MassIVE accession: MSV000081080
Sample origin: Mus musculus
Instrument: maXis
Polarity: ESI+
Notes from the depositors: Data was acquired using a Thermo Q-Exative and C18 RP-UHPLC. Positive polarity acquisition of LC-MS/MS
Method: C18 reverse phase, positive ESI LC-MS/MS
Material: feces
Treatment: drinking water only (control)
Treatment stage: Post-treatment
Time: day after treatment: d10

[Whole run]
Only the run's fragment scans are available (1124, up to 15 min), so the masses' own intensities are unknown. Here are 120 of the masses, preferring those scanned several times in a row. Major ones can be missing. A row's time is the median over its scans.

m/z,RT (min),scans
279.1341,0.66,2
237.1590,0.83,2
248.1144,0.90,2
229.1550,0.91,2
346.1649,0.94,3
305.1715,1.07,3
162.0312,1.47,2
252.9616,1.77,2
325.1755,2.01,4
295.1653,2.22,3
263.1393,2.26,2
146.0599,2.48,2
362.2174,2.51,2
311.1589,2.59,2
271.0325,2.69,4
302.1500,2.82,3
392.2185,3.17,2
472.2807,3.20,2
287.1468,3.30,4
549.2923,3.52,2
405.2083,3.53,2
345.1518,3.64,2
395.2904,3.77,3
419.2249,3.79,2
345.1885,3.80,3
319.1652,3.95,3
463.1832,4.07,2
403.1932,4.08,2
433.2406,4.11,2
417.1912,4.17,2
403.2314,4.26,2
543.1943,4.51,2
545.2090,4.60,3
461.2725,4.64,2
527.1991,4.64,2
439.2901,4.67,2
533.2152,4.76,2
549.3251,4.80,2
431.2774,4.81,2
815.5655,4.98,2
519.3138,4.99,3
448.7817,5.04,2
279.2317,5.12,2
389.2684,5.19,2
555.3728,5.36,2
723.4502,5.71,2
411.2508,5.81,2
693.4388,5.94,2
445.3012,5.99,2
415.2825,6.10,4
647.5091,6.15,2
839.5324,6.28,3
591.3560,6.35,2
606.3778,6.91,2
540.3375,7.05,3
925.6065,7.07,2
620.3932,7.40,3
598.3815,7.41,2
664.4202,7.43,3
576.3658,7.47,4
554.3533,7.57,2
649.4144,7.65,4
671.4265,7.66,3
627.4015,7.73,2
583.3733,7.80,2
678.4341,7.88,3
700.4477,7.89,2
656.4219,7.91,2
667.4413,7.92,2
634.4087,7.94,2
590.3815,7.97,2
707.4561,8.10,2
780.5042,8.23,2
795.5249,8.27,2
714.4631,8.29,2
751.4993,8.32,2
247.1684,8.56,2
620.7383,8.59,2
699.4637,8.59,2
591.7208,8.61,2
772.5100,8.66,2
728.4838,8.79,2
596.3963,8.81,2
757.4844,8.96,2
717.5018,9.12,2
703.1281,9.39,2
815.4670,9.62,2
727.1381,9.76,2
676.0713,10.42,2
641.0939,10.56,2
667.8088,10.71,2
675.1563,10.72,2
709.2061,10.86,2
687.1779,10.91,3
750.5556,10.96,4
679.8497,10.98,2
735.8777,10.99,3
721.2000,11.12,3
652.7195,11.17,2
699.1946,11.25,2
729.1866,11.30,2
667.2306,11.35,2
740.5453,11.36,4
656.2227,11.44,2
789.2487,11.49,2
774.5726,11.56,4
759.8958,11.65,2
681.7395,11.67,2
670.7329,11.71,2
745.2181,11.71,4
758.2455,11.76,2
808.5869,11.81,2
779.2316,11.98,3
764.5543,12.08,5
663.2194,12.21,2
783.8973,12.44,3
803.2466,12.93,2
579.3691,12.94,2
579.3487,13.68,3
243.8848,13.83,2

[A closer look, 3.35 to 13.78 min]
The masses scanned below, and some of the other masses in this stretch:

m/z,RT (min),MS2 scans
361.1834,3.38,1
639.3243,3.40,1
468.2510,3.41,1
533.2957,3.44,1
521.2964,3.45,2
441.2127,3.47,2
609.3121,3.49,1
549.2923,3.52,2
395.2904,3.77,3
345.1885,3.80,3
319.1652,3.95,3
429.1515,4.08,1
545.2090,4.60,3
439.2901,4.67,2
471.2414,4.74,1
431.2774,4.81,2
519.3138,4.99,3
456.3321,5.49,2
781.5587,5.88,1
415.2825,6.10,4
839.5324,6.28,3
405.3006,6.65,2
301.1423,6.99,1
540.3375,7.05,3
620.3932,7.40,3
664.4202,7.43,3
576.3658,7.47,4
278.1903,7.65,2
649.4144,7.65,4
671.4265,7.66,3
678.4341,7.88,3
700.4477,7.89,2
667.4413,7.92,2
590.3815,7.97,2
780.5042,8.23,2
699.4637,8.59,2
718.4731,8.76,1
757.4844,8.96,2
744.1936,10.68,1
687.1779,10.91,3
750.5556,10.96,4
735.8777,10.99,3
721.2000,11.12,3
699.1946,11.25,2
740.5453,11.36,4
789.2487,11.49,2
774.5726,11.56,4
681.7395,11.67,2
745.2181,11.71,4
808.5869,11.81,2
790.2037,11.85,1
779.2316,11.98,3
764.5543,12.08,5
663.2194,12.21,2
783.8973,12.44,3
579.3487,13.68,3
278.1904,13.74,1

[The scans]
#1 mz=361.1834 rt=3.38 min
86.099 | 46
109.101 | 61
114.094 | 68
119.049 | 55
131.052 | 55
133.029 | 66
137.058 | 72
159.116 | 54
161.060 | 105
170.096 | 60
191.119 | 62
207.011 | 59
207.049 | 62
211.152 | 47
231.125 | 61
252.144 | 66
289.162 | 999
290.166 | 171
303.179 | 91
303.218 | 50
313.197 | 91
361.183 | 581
Low-mass fragments fit 159.116 C12H15+, 109.101 C8H13+. Formula: undetermined. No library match.

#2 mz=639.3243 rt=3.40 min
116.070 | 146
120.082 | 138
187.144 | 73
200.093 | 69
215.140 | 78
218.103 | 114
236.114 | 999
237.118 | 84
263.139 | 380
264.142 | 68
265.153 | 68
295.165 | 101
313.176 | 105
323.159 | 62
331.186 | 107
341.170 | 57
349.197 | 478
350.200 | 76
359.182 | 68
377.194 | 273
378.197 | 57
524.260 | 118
C30H47N4O11+; most likely C30H46N4O11 as [M+H]+. No structure assigned. (p = 0.89). Class: Carboxylic acids and derivatives.
Chance of each structure for C30H46N4O11 [M+H]+:
- CC(C)CC(NC(=O)C(NCC(=O)C(O)C(O)C(O)CO)C(C)O)C(=O)NC(Cc1ccccc1)C(=O)N1CCCC1C(=O)O (in silico): 0.09
- CCC(C)C(NC(=O)C(NCC(=O)C(O)C(O)C(O)CO)C(C)O)C(=O)NC(Cc1ccccc1)C(=O)N1CCCC1C(=O)O (in silico): 0.09
- other: 0.82

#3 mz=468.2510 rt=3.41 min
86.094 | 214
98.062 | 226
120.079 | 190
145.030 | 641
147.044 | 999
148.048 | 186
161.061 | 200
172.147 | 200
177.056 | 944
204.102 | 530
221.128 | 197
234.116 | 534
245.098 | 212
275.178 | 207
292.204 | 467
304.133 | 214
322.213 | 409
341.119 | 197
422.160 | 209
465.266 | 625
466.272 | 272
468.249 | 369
C26H34N3O5+; most likely C26H33N3O5 as [M+H]+. No structure assigned. (p = 0.82).
Chance of each structure for C26H33N3O5 [M+H]+:
- COc1cc(C=CC(=O)NCCCNCCCCNC(=O)C=Cc2ccc(O)cc2)ccc1O: 0.16
- COc1cc(C=CC(=O)NCCCCNCCCNC(=O)C=Cc2ccc(O)cc2)ccc1O: 0.14
- COc1cc(C=CC(=O)N(CCCN)CCCCNC(=O)C=Cc2ccc(O)cc2)ccc1O: 0.07
- COc1cc(C=CC(=O)N(CCCCN)CCCNC(=O)C=Cc2ccc(O)cc2)ccc1O: 0.04
- other: 0.59

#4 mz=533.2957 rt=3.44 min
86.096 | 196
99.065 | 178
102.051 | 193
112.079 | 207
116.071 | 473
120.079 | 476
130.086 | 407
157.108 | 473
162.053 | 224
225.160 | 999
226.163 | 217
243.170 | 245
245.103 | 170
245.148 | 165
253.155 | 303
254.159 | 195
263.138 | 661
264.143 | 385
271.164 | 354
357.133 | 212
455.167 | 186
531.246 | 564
C27H41N4O7+; most likely C27H40N4O7 as [M+H]+. No structure assigned. A better scan would help confirm this. (p = 0.85)

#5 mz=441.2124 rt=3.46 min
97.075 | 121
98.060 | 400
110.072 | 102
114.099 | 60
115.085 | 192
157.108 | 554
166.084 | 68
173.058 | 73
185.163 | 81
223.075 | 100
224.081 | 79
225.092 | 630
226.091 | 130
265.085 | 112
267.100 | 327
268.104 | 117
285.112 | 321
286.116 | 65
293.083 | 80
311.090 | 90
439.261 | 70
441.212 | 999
Low-mass fragments fit 115.085 C5H11N2O+. Formula: undetermined. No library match.

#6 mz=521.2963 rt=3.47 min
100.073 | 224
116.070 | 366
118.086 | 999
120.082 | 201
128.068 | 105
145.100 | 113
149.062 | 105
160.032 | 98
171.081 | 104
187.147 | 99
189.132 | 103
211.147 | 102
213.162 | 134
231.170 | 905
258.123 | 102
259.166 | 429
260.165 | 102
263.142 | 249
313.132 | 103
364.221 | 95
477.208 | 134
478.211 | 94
Best ion formula, uncertain: C26H41N4O7+. (p = 0.66)

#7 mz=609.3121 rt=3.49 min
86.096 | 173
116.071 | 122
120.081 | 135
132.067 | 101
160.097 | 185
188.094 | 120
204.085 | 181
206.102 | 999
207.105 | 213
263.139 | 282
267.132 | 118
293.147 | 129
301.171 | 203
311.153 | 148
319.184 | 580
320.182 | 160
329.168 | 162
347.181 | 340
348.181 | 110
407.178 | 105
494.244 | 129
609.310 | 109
C29H45N4O10+; most likely C29H44N4O10 as [M+H]+. No structure assigned. A better scan would help confirm this. (p = 0.85)

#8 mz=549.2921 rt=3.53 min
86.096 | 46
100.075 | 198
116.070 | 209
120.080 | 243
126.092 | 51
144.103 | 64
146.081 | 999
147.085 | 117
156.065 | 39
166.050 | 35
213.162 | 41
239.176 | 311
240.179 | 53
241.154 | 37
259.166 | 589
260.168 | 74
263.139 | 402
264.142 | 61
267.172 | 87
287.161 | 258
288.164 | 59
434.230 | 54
Best ion formula, uncertain: C27H41N4O8+. (p = 0.63)

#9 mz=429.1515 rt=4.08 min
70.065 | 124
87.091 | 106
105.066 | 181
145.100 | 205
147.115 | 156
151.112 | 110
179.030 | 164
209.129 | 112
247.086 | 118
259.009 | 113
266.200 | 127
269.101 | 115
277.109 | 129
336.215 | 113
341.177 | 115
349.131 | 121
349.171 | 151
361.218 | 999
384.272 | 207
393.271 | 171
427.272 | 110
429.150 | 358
Low-mass fragments fit 87.091 C4H11N2+, 70.065 C4H8N+. Formula: undetermined. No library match.

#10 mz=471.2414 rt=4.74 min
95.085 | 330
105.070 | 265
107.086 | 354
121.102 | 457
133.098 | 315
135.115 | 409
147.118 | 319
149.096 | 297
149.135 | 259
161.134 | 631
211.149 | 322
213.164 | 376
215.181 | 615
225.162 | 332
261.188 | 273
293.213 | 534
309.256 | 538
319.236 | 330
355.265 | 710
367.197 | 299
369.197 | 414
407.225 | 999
Precursor loses CH2O2 + H2O to 407.225. Low-mass fragments fit 147.118 C11H15+, 121.102 C9H13+, 107.086 C8H11+, 105.070 C8H9+. Formula: undetermined. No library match.

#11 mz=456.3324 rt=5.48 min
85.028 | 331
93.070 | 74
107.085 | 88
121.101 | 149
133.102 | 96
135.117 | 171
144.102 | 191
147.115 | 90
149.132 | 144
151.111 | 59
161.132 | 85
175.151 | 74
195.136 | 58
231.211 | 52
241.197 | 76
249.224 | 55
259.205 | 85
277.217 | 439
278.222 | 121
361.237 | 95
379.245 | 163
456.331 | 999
Level 3: CAR 18:2;O2 | C25H45NO6 | [M+H]+. Only the carbons, unsaturation and extra oxygens of the chain are known.

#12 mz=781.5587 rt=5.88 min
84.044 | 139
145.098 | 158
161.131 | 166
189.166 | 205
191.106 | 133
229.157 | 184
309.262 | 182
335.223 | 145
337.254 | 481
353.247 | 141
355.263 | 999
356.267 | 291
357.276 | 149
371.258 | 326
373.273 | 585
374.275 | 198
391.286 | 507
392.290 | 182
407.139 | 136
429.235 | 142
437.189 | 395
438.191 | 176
Best ion formula, uncertain: C48H77O8+. (p = 0.86) Class: Steroids and steroid derivatives.

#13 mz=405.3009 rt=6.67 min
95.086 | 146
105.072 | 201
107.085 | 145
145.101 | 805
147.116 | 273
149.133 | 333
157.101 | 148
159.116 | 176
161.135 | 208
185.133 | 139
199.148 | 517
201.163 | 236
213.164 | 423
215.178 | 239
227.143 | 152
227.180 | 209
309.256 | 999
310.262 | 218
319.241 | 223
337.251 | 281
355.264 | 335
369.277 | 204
Tentative: methyl (3alpha)-3-hydroxy-12-oxocholan-24-oate (C25H40O4, [M+H]+), COC(=O)CCC(C)C1CCC2C3CCC4CC(O)CCC4(C)C3CC(=O)C12C, or a close isomer. Compound class: Lipids and lipid-like molecules > Steroids and steroid derivatives.

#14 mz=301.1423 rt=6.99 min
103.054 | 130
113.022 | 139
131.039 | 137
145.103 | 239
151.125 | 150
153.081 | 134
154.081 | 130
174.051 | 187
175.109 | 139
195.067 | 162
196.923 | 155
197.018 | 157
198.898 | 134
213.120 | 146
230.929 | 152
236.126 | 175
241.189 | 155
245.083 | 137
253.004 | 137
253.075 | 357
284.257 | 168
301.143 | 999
Best ion formula, uncertain: C16H22NaO4+. Another ion of the same compound would help confirm this. Much of the strong signal is not assigned to this ion.

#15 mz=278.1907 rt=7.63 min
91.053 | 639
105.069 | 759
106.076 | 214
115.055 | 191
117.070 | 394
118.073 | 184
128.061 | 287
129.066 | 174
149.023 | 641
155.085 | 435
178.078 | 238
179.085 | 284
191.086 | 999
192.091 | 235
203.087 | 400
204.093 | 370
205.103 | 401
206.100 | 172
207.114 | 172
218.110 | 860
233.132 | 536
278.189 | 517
Composition C20H24N+; not identified further. (p = 1.00) Class: Dibenzocycloheptenes.

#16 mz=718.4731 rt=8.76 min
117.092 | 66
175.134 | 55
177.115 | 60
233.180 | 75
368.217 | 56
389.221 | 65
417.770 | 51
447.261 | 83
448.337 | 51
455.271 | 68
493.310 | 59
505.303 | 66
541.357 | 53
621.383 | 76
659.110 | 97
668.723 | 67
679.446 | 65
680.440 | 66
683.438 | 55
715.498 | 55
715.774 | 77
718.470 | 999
Precursor loses H2O + NH3 to 683.438. Best ion formula, uncertain: C37H68NO12+. (p = 0.66)

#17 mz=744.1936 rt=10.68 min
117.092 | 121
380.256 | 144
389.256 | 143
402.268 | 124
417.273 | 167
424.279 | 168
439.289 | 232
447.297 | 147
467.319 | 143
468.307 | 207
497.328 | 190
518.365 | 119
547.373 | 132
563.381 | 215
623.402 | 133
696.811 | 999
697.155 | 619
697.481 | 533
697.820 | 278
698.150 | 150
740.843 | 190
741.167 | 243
Precursor loses C2H6O to 698.150. Low-mass fragments fit 117.092 C6H13O2+. Formula: undetermined. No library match.

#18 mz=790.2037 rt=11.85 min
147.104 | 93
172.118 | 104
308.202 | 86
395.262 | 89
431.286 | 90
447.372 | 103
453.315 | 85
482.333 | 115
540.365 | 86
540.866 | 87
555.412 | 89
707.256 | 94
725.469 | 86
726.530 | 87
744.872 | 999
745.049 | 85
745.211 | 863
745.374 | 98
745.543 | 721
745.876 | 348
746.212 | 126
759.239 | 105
Precursor loses CO2 to 746.212. Low-mass fragments fit 172.118 C6H14N5O+. Formula: undetermined. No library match.

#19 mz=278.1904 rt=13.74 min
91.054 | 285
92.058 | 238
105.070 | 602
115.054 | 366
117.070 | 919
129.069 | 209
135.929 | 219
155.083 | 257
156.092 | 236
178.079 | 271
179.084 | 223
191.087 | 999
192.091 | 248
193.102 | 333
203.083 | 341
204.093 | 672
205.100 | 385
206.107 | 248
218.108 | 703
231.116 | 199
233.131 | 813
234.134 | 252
Composition C20H24N+; not identified further. (p = 1.00) Class: Dibenzocycloheptenes.

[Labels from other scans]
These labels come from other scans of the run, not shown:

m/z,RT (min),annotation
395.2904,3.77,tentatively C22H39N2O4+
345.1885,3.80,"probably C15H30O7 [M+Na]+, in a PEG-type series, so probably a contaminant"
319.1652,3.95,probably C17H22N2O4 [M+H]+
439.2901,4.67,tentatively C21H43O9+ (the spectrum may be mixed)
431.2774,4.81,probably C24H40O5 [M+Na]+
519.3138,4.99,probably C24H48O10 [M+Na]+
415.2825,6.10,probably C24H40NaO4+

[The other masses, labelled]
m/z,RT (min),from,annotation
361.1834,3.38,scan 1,unassigned
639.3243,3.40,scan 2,probably C30H46N4O11 [M+H]+
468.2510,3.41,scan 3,probably C26H33N3O5 [M+H]+
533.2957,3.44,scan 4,probably C27H40N4O7 [M+H]+
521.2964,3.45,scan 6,tentatively C26H41N4O7+
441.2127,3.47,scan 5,unassigned
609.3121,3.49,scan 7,probably C29H44N4O10 [M+H]+
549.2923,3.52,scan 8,tentatively C27H41N4O8+
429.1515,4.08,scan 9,unassigned
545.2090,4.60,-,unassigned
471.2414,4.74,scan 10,unassigned
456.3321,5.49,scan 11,"CAR 18:2;O2, C25H45NO6 [M+H]+"
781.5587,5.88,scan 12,tentatively C48H77O8+
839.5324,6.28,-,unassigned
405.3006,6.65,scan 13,"tentatively methyl (3alpha)-3-hydroxy-12-oxocholan-24-oate or an isomer, C25H40O4 [M+H]+"
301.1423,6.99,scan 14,tentatively C16H22NaO4+ (the spectrum may be mixed)
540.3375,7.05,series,"likely a PEG-type polymer or detergent, in a series 44.026 Da apart in neutral mass"
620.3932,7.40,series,"likely a PEG-type polymer or detergent, in a series 44.026 Da apart in neutral mass"
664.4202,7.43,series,"likely a PEG-type polymer or detergent, in a series 44.026 Da apart in neutral mass"
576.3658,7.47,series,"likely a PEG-type polymer or detergent, in a series 44.026 Da apart in neutral mass"
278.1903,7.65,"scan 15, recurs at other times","C20H24N+ (perhaps background, or a peak's tail)"
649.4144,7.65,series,"likely a PEG-type polymer or detergent, in a series 44.026 Da apart in neutral mass"
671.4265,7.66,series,"likely a PEG-type polymer or detergent, in a series 44.026 Da apart in neutral mass"
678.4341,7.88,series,"likely a PEG-type polymer or detergent, in a series 44.026 Da apart in neutral mass"
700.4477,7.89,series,"likely a PEG-type polymer or detergent, in a series 44.026 Da apart in neutral mass"
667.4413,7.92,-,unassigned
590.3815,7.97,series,"likely a PEG-type polymer or detergent, in a series 44.026 Da apart in neutral mass"
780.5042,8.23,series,"likely a PEG-type polymer or detergent, in a series 44.026 Da apart in neutral mass"
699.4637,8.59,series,"likely a PEG-type polymer or detergent, in a series 44.026 Da apart in neutral mass"
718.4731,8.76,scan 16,tentatively C37H68NO12+
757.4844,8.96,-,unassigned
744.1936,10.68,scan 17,unassigned
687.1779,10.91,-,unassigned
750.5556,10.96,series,"likely a PEG-type polymer or detergent, in a series 44.026 Da apart in neutral mass"
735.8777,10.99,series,"likely a PEG-type polymer or detergent, in a series 44.026 Da apart in neutral mass"
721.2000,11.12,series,"likely a PEG-type polymer or detergent, in a series 44.026 Da apart in neutral mass"
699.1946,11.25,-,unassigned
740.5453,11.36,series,"likely a PEG-type polymer or detergent, in a series 44.026 Da apart in neutral mass"
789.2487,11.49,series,"likely a PEG-type polymer or detergent, in a series 44.026 Da apart in neutral mass"
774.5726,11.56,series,"likely a PEG-type polymer or detergent, in a series 44.026 Da apart in neutral mass"
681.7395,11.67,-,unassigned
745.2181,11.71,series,"likely a PEG-type polymer or detergent, in a series 44.026 Da apart in neutral mass"
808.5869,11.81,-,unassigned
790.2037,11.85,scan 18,unassigned
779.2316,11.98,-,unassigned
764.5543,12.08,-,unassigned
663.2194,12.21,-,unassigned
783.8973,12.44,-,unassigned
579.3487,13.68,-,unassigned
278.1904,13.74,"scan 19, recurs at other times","C20H24N+ (perhaps background, or a peak's tail)"